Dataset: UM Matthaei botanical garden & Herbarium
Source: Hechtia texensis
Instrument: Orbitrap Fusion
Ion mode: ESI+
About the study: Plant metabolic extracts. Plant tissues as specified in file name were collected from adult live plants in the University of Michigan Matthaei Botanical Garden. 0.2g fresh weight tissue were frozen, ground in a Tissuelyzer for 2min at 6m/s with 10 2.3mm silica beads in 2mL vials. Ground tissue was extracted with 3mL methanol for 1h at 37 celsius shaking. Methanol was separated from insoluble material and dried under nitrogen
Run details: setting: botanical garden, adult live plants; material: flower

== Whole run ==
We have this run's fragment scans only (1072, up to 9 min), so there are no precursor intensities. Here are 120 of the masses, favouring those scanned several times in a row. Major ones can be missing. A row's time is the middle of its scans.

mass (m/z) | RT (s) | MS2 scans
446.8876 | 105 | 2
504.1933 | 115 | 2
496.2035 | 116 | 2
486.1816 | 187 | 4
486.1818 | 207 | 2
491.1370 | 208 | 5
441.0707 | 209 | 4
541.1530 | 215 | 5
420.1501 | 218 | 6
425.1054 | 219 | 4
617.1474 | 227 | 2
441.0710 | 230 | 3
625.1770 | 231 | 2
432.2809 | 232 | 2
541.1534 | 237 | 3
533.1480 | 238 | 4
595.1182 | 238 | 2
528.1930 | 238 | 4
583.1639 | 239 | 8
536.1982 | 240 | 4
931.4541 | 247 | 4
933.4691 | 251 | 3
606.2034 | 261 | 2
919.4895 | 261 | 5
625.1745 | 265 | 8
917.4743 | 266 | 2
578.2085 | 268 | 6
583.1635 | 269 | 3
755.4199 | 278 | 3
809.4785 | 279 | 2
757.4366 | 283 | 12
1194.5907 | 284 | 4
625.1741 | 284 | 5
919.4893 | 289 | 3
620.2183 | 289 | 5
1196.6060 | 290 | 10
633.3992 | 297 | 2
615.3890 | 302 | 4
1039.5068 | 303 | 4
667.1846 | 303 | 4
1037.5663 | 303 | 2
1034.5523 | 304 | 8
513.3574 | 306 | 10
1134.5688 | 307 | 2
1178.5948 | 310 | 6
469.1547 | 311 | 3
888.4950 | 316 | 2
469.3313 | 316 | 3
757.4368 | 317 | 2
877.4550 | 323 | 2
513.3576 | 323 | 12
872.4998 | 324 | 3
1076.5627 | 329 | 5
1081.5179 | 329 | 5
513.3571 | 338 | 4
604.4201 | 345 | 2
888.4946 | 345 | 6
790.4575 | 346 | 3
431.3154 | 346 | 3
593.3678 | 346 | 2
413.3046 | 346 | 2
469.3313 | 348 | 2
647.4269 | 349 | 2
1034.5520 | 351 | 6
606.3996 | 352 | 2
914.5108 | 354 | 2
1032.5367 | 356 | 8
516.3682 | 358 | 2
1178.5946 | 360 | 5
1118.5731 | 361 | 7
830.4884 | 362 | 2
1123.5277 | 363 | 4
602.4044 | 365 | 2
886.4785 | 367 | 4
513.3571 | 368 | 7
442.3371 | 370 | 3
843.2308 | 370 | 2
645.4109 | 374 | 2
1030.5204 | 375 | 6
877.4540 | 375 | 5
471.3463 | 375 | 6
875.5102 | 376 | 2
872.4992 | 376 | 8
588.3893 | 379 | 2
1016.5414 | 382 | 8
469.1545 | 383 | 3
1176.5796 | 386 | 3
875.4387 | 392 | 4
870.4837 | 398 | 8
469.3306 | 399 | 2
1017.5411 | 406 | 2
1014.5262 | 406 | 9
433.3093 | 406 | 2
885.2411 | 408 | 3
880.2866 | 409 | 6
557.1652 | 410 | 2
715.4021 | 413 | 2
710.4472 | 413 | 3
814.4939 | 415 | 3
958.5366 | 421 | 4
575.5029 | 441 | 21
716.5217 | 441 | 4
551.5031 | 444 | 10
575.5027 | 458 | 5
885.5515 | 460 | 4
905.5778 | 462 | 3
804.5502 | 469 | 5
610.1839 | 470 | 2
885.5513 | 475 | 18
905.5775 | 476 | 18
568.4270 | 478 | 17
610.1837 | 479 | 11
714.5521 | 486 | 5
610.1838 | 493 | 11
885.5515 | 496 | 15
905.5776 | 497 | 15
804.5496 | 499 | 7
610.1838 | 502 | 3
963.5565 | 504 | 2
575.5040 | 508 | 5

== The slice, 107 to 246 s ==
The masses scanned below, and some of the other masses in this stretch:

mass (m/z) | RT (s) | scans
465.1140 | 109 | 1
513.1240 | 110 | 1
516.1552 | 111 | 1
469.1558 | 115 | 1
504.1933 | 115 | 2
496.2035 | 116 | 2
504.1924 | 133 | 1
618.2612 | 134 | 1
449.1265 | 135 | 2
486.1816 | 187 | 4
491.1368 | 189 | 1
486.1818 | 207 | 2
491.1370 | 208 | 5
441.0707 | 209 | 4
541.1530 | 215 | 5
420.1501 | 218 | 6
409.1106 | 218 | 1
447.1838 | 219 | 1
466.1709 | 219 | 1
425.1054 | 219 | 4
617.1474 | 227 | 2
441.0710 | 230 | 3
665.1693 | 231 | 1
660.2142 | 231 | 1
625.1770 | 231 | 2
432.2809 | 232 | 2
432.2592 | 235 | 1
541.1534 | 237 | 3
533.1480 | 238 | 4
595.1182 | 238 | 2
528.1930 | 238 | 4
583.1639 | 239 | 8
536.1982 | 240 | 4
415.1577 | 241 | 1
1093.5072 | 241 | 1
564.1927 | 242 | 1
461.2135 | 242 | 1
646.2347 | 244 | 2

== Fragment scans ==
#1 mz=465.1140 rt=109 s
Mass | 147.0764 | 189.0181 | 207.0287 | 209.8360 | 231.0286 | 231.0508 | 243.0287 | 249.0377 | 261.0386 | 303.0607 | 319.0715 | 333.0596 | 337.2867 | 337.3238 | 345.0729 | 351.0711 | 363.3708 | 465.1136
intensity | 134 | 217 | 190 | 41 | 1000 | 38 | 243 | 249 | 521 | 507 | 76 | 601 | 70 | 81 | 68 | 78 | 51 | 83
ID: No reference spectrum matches. Ranked ion formulas (unconfirmed): C20H21N2O11+ 0.66; C21H17N6O7+ 0.30. Top candidate: [M+H]+ of C20H20N2O11. Assuming C20H21N2O11+: peaks explained: 351.0711 C16H15O9+, 345.0729 C16H13N2O7+, 333.0596 C16H13O8+, 319.0715 C18H11N2O4+, 303.0607 C14H11N2O6+, 261.0386 C13H9O6+, 243.0287 C13H7O5+, 231.0286 C12H7O5+, 207.0287 C10H7O5+, 147.0764 C5H11N2O3+. Mass differences fit C6H10O5 to 303.0607.

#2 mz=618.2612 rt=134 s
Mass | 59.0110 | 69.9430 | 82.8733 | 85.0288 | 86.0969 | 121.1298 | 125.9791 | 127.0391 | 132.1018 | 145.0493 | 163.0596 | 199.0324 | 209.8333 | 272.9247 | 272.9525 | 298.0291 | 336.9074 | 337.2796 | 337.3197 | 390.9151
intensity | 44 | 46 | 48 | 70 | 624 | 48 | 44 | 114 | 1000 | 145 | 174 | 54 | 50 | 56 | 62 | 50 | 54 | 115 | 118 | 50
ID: Best ion formula, uncertain: C24H44NO17+. Confidence 0.80.
Peak assignments:
- m/z 163.0596 C6H11O5+
- m/z 145.0493 C6H9O4+
- m/z 132.1018 C6H14NO2+
- m/z 86.0969 C5H12N+
- m/z 85.0288 C4H5O2+
Candidates for C24H43NO17 [M+H]+, with the chance of each:
- CC=CC(O)C(N)COC1OC(CO)C(OC2OC(CO)C(OC3OC(CO)C(O)C(O)C3O)C(O)C2O)C(O)C1O: 10%
- not listed: 90%

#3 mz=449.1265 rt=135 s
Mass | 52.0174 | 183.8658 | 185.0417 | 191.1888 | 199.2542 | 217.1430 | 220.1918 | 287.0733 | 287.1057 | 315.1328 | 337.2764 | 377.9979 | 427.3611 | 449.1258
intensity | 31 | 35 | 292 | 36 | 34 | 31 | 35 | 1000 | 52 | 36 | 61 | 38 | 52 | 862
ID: Best ion formula, uncertain: C16H26NaO13+. Confidence 0.80.
Peak assignments:
- m/z 449.1258 precursor
- m/z 287.0733 C10H16NaO8+ (loss of C6H10O5)
- m/z 185.0417 C6H10NaO5+
Candidates for C16H26O13 [M+Na]+, with the chance of each:
- COCC(O)C1(CC(O)CO)OC(=O)C(OC2OC(CO)C(O)C(O)C2O)=C1O: 16%
- COC(=O)C1(C)OC2OC(CO)C(OC3OC(CO)C(O)C(O)C3O)C(O)C2O1: 12%
- COC1=C(OC2OC(CO)C(O)C(O)C2O)C(=O)OC1(CC(O)CO)C(O)CO: 9%
- 2,3-Di-O-acyltrehalose, CC(=O)OC1C(OC2OC(CO)C(O)C(O)C2O)OC(CO)C(O)C1OC(C)=O: 7%
- not listed: 56%

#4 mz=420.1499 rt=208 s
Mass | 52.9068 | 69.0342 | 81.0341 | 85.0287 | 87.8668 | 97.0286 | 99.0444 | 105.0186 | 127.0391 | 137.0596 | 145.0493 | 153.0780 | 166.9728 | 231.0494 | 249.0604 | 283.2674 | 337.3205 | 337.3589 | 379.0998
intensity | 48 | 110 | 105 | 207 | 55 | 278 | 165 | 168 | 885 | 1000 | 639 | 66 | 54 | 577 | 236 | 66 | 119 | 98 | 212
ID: Ion C17H26NO11+, likely [M+NH4]+ of C17H22O11; structure open. Confidence 0.91.
Peak assignments:
- m/z 249.0604 C9H13O8+ (loss of C8H13NO3)
- m/z 231.0494 C9H11O7+ (loss of C8H15NO4)
- m/z 145.0493 C6H9O4+
- m/z 137.0596 C8H9O2+
- m/z 105.0186 C3H5O4+
- m/z 99.0444 C5H7O2+
- m/z 97.0286 C5H5O2+
- m/z 85.0287 C4H5O2+
- m/z 81.0341 C5H5O+
- m/z 69.0342 C4H5O+
Candidates for C17H22O11 [M+NH4]+, with the chance of each:
- O=C(O)CC(=O)OCC1OC(OCCc2ccc(O)c(O)c2)C(O)C(O)C1O (in silico): 13%
- not listed: 87%

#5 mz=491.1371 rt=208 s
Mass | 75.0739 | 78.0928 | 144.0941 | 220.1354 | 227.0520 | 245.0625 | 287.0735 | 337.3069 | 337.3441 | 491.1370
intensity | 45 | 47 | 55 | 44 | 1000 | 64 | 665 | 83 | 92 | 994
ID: Ion C18H28NaO14+, likely [M+Na]+ of C18H28O14; structure open. Confidence 0.97.
Peak assignments:
- m/z 491.1370 precursor
- m/z 287.0735 C10H16NaO8+
- m/z 245.0625 C8H14NaO7+
- m/z 227.0520 C8H12NaO6+
Candidates for C18H28O14 [M+Na]+, with the chance of each:
- CC(=O)OCC1OC(OC2(CO)OC(COC(C)=O)C(OC(C)=O)C2O)C(O)C(O)C1O: 6%
- CC(=O)OCC1OC(OC2(COC(C)=O)OC(CO)C(O)C2O)C(O)C(OC(C)=O)C1O: 4%
- CC(=O)OCC1OC(CO)(OC2OC(CO)C(O)C(OC(C)=O)C2O)C(O)C1OC(C)=O: 3%
- not listed: 87%

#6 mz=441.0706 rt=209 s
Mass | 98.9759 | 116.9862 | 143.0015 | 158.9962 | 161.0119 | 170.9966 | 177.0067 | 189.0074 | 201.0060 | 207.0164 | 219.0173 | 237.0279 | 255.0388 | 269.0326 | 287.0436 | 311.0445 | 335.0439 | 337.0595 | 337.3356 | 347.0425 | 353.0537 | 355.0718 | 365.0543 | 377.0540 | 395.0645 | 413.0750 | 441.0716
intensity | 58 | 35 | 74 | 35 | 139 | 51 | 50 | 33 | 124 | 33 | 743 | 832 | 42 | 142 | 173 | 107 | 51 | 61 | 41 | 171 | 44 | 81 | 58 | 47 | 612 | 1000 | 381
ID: Reads as metal adduct ion. Confidence 0.77.

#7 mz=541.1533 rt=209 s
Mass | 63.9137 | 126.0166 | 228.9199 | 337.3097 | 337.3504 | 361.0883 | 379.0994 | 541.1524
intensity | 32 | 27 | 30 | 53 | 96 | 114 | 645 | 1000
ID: The ion is C22H30NaO14+. Confidence 0.99.
Peak assignments:
- m/z 541.1524 precursor
- m/z 379.0994 C16H20NaO9+ (loss of C6H10O5)
- m/z 361.0883 C16H18NaO8+ (loss of C6H12O6)
Candidates for C22H30O14 [M+Na]+, with the chance of each:
- Arillatose B, COc1cc(C=CC(=O)OCC2OC(OC3(CO)OC(CO)C(O)C3O)C(O)C(O)C2O)ccc1O: 12%
- Sibiricose A5, COc1cc(C=CC(=O)OC2C(O)C(CO)OC2(CO)OC2OC(CO)C(O)C(O)C2O)ccc1O: 10%
- not listed: 78%

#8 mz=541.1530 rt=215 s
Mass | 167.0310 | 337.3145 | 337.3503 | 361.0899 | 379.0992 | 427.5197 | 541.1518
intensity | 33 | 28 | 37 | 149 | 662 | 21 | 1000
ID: [M+Na]+ of C22H30O14; probably Sibiricose A5, COc1cc(C=CC(=O)OC2C(O)C(CO)OC2(CO)OC2OC(CO)C(O)C(O)C2O)ccc1O or a near isomer. Confidence 0.86. Likely class: Cinnamic acids and derivatives.
Peak assignments:
- m/z 541.1518 precursor
- m/z 379.0992 C16H20NaO9+ (loss of C6H10O5)
- m/z 361.0899 C16H18NaO8+ (loss of C6H12O6)
- m/z 167.0310 C6H8NaO4+
Candidates for C22H30O14 [M+Na]+, with the chance of each:
- Sibiricose A5, COc1cc(C=CC(=O)OC2C(O)C(CO)OC2(CO)OC2OC(CO)C(O)C(O)C2O)ccc1O: 8%
- COc1cc(C=CC(=O)OCC2OC(CO)(OC3OC(CO)C(O)C(O)C3O)C(O)C2O)ccc1O: 4%
- not listed: 88%

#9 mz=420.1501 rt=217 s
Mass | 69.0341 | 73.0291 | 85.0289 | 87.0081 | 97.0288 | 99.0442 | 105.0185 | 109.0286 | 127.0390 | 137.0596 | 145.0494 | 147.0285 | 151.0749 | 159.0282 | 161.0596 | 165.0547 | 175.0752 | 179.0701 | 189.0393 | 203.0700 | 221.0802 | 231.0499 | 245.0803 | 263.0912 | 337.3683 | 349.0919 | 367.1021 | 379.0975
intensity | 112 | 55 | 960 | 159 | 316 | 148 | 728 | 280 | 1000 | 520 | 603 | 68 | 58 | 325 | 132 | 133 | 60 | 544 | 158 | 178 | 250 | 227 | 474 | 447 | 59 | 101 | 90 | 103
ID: Ion C17H26NO11+, likely [M+NH4]+ of C17H22O11; structure open. Confidence 1.00.
Peak assignments:
- m/z 367.1021 C17H19O9+ (loss of 2 H2O + NH3)
- m/z 349.0919 C17H17O8+
- m/z 263.0912 C14H15O5+
- m/z 245.0803 C14H13O4+
- m/z 231.0499 C9H11O7+ (loss of C8H15NO4)
- m/z 221.0802 C12H13O4+ (loss of C5H13NO7)
- m/z 203.0700 C12H11O3+
- m/z 189.0393 C7H9O6+
- m/z 179.0701 C10H11O3+
- m/z 175.0752 C11H11O2+
- m/z 165.0547 C9H9O3+
- m/z 161.0596 C10H9O2+
- m/z 159.0282 C6H7O5+
- m/z 151.0749 C9H11O2+
- m/z 147.0285 C5H7O5+
- m/z 145.0494 C6H9O4+
- m/z 137.0596 C8H9O2+
- m/z 109.0286 C6H5O2+
- m/z 105.0185 C3H5O4+
- m/z 99.0442 C5H7O2+
- m/z 97.0288 C5H5O2+
- m/z 87.0081 C3H3O3+
- m/z 85.0289 C4H5O2+
- m/z 73.0291 C3H5O2+
- m/z 69.0341 C4H5O+
Candidates for C17H22O11 [M+NH4]+, with the chance of each:
- O=C(O)CC(=O)OCC1OC(OCCc2ccc(O)c(O)c2)C(O)C(O)C1O (in silico): 13%
- not listed: 87%

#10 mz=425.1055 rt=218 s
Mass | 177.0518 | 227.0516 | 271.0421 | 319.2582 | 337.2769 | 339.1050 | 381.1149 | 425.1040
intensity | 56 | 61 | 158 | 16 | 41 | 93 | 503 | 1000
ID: Comes out with scan 4, and together they fit one molecule, C17H22O11, as [M+NH4]+ there and [M+Na]+ here. That would make the ion C17H22NaO11+.
Peak assignments:
- m/z 425.1040 precursor
- m/z 381.1149 C16H22NaO9+ (loss of CO2)
- m/z 339.1050 C14H20NaO8+ (loss of C3H2O3)
- m/z 271.0421 C9H12NaO8+ (loss of C8H10O3)
- m/z 177.0518 C8H10NaO3+
Candidates for C17H22O11 [M+Na]+, with the chance of each:
- O=C(O)CC(=O)OCC1OC(Oc2ccc(CCO)cc2O)C(O)C(O)C1O (in silico): 11%
- O=C(O)CC(=O)OCC1OC(Oc2cc(CCO)ccc2O)C(O)C(O)C1O (in silico): 3%
- not listed: 86%

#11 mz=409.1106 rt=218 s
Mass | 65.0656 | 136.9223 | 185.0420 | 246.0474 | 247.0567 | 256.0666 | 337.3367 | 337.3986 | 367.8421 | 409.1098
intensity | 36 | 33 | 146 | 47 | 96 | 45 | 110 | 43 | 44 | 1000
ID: Best ion formula, uncertain: C17H22NaO10+.

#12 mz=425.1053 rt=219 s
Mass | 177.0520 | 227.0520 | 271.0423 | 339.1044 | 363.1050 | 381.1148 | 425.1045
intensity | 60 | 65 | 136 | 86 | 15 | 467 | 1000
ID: Elutes with scan 4, and the two masses fit one molecule, C17H22O11, as [M+NH4]+ there and [M+Na]+ here. The ion is then C17H22NaO11+.
Peak assignments:
- m/z 425.1045 precursor
- m/z 381.1148 C16H22NaO9+ (loss of CO2)
- m/z 339.1044 C14H20NaO8+ (loss of C3H2O3)
- m/z 271.0423 C9H12NaO8+ (loss of C8H10O3)
- m/z 227.0520 C8H12NaO6+ (loss of C9H10O5)
- m/z 177.0520 C8H10NaO3+
Candidates for C17H22O11 [M+Na]+, with the chance of each:
- O=C(O)CC(=O)OCC1OC(Oc2ccc(CCO)cc2O)C(O)C(O)C1O (in silico): 11%
- O=C(O)CC(=O)OCC1OC(Oc2cc(CCO)ccc2O)C(O)C(O)C1O (in silico): 3%
- not listed: 86%

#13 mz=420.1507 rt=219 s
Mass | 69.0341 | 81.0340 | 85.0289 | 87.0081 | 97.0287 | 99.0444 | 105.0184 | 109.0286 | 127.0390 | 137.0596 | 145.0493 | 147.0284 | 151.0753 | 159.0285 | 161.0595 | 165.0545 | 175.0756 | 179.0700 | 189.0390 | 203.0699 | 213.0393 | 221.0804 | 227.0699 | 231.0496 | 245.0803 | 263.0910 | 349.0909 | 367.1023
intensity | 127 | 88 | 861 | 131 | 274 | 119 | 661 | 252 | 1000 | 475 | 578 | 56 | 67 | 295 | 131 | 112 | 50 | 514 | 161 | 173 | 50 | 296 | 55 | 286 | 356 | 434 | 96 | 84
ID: Ion C17H26NO11+, likely [M+NH4]+ of C17H22O11; structure open. Confidence 1.00.
Peak assignments:
- m/z 367.1023 C17H19O9+ (loss of 2 H2O + NH3)
- m/z 349.0909 C17H17O8+
- m/z 263.0910 C14H15O5+
- m/z 245.0803 C14H13O4+
- m/z 231.0496 C9H11O7+ (loss of C8H15NO4)
- m/z 227.0699 C14H11O3+
- m/z 221.0804 C12H13O4+ (loss of C5H13NO7)
- m/z 213.0393 C9H9O6+
- m/z 203.0699 C12H11O3+
- m/z 189.0390 C7H9O6+
- m/z 179.0700 C10H11O3+
- m/z 175.0756 C11H11O2+
- m/z 165.0545 C9H9O3+
- m/z 161.0595 C10H9O2+
- m/z 159.0285 C6H7O5+
- m/z 151.0753 C9H11O2+
- m/z 147.0284 C5H7O5+
- m/z 145.0493 C6H9O4+
- m/z 137.0596 C8H9O2+
- m/z 109.0286 C6H5O2+
- m/z 105.0184 C3H5O4+
- m/z 99.0444 C5H7O2+
- m/z 97.0287 C5H5O2+
- m/z 87.0081 C3H3O3+
- m/z 85.0289 C4H5O2+
- m/z 81.0340 C5H5O+
- m/z 69.0341 C4H5O+
Candidates for C17H22O11 [M+NH4]+, with the chance of each:
- O=C(O)CC(=O)OCC1OC(OCCc2ccc(O)c(O)c2)C(O)C(O)C1O (in silico): 13%
- not listed: 87%

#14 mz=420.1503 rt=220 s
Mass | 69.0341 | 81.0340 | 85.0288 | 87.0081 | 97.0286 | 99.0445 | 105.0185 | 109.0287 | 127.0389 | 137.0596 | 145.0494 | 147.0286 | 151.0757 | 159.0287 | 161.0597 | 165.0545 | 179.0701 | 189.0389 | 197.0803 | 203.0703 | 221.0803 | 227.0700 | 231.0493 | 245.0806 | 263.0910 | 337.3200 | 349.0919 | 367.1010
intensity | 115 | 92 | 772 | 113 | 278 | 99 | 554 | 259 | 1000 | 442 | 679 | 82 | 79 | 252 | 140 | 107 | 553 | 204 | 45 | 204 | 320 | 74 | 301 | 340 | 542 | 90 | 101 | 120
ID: Ion C17H26NO11+, likely [M+NH4]+ of C17H22O11; structure open. Confidence 1.00.
Peak assignments:
- m/z 367.1010 C17H19O9+ (loss of 2 H2O + NH3)
- m/z 349.0919 C17H17O8+
- m/z 263.0910 C14H15O5+
- m/z 245.0806 C14H13O4+
- m/z 231.0493 C9H11O7+ (loss of C8H15NO4)
- m/z 227.0700 C14H11O3+
- m/z 221.0803 C12H13O4+ (loss of C5H13NO7)
- m/z 203.0703 C12H11O3+
- m/z 197.0803 C10H13O4+
- m/z 189.0389 C7H9O6+
- m/z 179.0701 C10H11O3+
- m/z 165.0545 C9H9O3+
- m/z 161.0597 C10H9O2+
- m/z 159.0287 C6H7O5+
- m/z 151.0757 C9H11O2+
- m/z 147.0286 C5H7O5+
- m/z 145.0494 C6H9O4+
- m/z 137.0596 C8H9O2+
- m/z 109.0287 C6H5O2+
- m/z 105.0185 C3H5O4+
- m/z 99.0445 C5H7O2+
- m/z 97.0286 C5H5O2+
- m/z 87.0081 C3H3O3+
- m/z 85.0288 C4H5O2+
- m/z 81.0340 C5H5O+
- m/z 69.0341 C4H5O+
Candidates for C17H22O11 [M+NH4]+, with the chance of each:
- O=C(O)CC(=O)OCC1OC(OCCc2ccc(O)c(O)c2)C(O)C(O)C1O (in silico): 13%
- not listed: 87%

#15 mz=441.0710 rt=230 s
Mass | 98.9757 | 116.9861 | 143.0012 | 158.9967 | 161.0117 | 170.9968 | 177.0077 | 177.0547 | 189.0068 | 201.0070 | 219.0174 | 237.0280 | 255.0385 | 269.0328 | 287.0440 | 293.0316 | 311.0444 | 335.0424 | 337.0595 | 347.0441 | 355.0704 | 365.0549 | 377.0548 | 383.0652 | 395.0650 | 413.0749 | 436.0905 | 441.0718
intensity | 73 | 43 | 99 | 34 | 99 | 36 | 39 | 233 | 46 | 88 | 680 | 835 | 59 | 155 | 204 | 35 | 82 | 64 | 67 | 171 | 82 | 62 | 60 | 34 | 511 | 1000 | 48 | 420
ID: Reads as metal adduct ion. Confidence 0.77.

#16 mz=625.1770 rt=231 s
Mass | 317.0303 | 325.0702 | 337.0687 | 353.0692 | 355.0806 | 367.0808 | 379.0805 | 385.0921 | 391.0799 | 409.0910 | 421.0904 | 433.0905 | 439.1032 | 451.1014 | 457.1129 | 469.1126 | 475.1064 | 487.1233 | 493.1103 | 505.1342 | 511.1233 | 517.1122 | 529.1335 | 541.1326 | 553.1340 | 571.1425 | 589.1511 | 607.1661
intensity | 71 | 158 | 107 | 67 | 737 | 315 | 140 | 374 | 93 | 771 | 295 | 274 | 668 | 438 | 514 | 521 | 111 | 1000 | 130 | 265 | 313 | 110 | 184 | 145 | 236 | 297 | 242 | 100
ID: The ion is C28H33O16+. Confidence 1.00.
Peak assignments:
- m/z 607.1661 C28H31O15+ (loss of H2O)
- m/z 571.1425 C28H27O13+ (loss of 3 H2O)
- m/z 553.1340 C28H25O12+
- m/z 541.1326 C27H25O12+
- m/z 529.1335 C26H25O12+
- m/z 511.1233 C26H23O11+
- m/z 505.1342 C24H25O12+ (loss of C4H8O4)
- m/z 487.1233 C24H23O11+ (loss of C4H10O5)
- m/z 475.1064 C19H23O14+ (loss of C9H10O2)
- m/z 457.1129 C23H21O10+ (loss of C5H12O6)
- m/z 385.0921 C20H17O8+
- m/z 367.0808 C20H15O7+
- m/z 355.0806 C19H15O7+
- m/z 325.0702 C18H13O6+
- m/z 317.0303 C15H9O8+

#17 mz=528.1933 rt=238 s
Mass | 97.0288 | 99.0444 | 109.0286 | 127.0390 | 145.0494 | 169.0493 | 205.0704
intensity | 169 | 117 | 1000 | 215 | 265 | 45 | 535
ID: Tentatively CC(=O)OCC1OC(OC2(COC(C)=O)OC(CO)C(O)C2O)C(OC(C)=O)C(OC(C)=O)C1O or a related isomer (C20H30O15, [M+NH4]+). Confidence 0.51. Likely class: Carboxylic acids and derivatives.
Peak assignments:
- m/z 205.0704 C8H13O6+
- m/z 169.0493 C8H9O4+
- m/z 145.0494 C6H9O4+
- m/z 109.0286 C6H5O2+
- m/z 99.0444 C5H7O2+
- m/z 97.0288 C5H5O2+
Candidates for C20H30O15 [M+NH4]+, with the chance of each:
- CC(=O)OCC1OC(OC2(COC(C)=O)OC(CO)C(O)C2O)C(OC(C)=O)C(OC(C)=O)C1O: 22%
- CC(=O)OC1C(OC2(CO)OC(CO)C(OC(C)=O)C2OC(C)=O)OC(CO)C(O)C1OC(C)=O: 5%
- CC(=O)OCC1OC(OC2OC(COC(C)=O)C(OC(C)=O)C(OC(C)=O)C2O)C(O)C(O)C1O: 4%
- not listed: 69%

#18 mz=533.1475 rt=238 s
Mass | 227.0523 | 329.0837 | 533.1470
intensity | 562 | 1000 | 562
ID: Comes out with scan 17, and the two masses fit one molecule, C20H30O15, as [M+NH4]+ there and [M+Na]+ here. Without that clue: Tentatively CC(=O)OCC1OC(OC2(COC(C)=O)OC(CO)C(O)C2O)C(OC(C)=O)C(O)C1OC(C)=O or a related isomer (C20H30O15, [M+Na]+). Confidence 0.50. Likely class: Carboxylic acids and derivatives.
Peak assignments:
- m/z 533.1470 precursor
- m/z 329.0837 C12H18NaO9+
- m/z 227.0523 C8H12NaO6+
Candidates for C20H30O15 [M+Na]+, with the chance of each:
- CC(=O)OCC1OC(OC2(COC(C)=O)OC(CO)C(O)C2O)C(OC(C)=O)C(O)C1OC(C)=O: 11%
- CC(=O)OCC1OC(OC2(COC(C)=O)OC(CO)C(O)C2O)C(OC(C)=O)C(OC(C)=O)C1O: 11%
- not listed: 78%

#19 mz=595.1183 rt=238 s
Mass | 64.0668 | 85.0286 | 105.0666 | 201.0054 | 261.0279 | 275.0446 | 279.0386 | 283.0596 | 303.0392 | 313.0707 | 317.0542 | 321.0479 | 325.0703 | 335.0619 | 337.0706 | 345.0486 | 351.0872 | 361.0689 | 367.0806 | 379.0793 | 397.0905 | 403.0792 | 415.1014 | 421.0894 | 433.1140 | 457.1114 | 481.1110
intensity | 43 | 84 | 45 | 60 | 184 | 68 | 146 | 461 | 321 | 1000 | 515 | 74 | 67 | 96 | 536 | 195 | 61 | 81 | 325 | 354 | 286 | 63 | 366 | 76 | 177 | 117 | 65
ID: Best ion formula, uncertain: C24H26NaO16+. What was isolated is the M+2 isotope of that ion. Confidence 0.62.

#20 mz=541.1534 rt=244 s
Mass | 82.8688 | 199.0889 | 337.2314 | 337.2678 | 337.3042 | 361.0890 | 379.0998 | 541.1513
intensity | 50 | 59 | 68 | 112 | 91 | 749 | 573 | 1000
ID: The ion is C22H30NaO14+. Confidence 0.99.
Peak assignments:
- m/z 541.1513 precursor
- m/z 379.0998 C16H20NaO9+ (loss of C6H10O5)
- m/z 361.0890 C16H18NaO8+ (loss of C6H12O6)
Candidates for C22H30O14 [M+Na]+, with the chance of each:
- Arillatose B, COc1cc(C=CC(=O)OCC2OC(OC3(CO)OC(CO)C(O)C3O)C(O)C(O)C2O)ccc1O: 12%
- Sibiricose A5, COc1cc(C=CC(=O)OC2C(O)C(CO)OC2(CO)OC2OC(CO)C(O)C(O)C2O)ccc1O: 10%
- not listed: 78%

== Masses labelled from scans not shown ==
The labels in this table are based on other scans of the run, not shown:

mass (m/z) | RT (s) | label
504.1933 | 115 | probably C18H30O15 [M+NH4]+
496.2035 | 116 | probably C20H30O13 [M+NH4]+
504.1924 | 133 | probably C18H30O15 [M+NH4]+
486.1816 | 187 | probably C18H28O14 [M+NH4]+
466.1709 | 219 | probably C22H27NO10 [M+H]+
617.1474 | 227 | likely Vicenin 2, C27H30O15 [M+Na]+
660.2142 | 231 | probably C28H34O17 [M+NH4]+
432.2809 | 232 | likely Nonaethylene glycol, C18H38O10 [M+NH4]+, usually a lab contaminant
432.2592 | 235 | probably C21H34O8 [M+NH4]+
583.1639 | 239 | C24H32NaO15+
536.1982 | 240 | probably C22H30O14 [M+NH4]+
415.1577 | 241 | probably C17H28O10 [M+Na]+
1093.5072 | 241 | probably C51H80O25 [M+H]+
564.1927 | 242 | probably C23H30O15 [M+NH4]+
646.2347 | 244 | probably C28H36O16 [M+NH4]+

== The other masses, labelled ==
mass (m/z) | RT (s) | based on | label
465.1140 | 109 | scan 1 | unknown
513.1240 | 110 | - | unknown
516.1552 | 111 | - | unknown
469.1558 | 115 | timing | probably [M+H-H2O]+ of the molecule that gives 504.1933 (C18H30O15)
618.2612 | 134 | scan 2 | tentatively C24H44NO17+
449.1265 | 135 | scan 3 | tentatively C16H26NaO13+
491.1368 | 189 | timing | probably [M+Na]+ of the molecule that gives 486.1816 (C18H28O14)
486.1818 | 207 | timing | probably [M+NH4]+ of the molecule that gives 491.1370 (C18H28O14)
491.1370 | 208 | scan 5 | probably C18H28O14 [M+Na]+
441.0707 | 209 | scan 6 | probably a metal adduct ion
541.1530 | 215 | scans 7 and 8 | likely Sibiricose A5 or an isomer, C22H30O14 [M+Na]+
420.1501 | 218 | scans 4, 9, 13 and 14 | probably C17H22O11 [M+NH4]+
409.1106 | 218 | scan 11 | tentatively C17H22NaO10+
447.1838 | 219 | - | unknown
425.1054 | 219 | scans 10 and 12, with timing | probably [M+Na]+ of the molecule that gives 420.1501 (C17H22O11)
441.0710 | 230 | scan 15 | probably a metal adduct ion
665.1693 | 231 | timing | probably [M+Na]+ of the molecule that gives 660.2142 (C28H34O17)
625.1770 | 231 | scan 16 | C28H33O16+
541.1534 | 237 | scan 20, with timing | probably [M+Na]+ of the molecule that gives 536.1982 (C22H30O14)
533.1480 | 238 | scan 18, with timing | tentatively CC(=O)OCC1OC(OC2(COC(C)=O)OC(CO)C(O)C2O)C(OC(C)=O)C(O)C1OC(C)=O or an isomer, C20H30O15 [M+Na]+, though it may just be [M+Na]+ of the molecule that gives 528.1930 (C20H30O15)
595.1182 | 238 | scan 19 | perhaps an isotope peak of C24H26NaO16+
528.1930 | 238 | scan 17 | tentatively CC(=O)OCC1OC(OC2(COC(C)=O)OC(CO)C(O)C2O)C(OC(C)=O)C(OC(C)=O)C1O or an isomer, C20H30O15 [M+NH4]+
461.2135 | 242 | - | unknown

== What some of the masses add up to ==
- At 115 s, 2 masses probably come from one molecule, C18H30O15: 504.1933 [M+NH4]+ and 469.1558 [M+H-H2O]+.
- At 187 s, 2 masses probably come from one molecule, C18H28O14: 486.1816 [M+NH4]+ and 491.1368 [M+Na]+.
- At 208 s, 2 masses probably come from one molecule, C18H28O14: 491.1370 [M+Na]+ and 486.1818 [M+NH4]+.
- At 218 s, 2 masses probably come from one molecule, C17H22O11: 420.1501 [M+NH4]+ and 425.1054 [M+Na]+.
- At 231 s, 2 masses probably come from one molecule, C28H34O17: 660.2142 [M+NH4]+ and 665.1693 [M+Na]+.
- At 240 s, 2 masses probably come from one molecule, C22H30O14: 536.1982 [M+NH4]+ and 541.1534 [M+Na]+.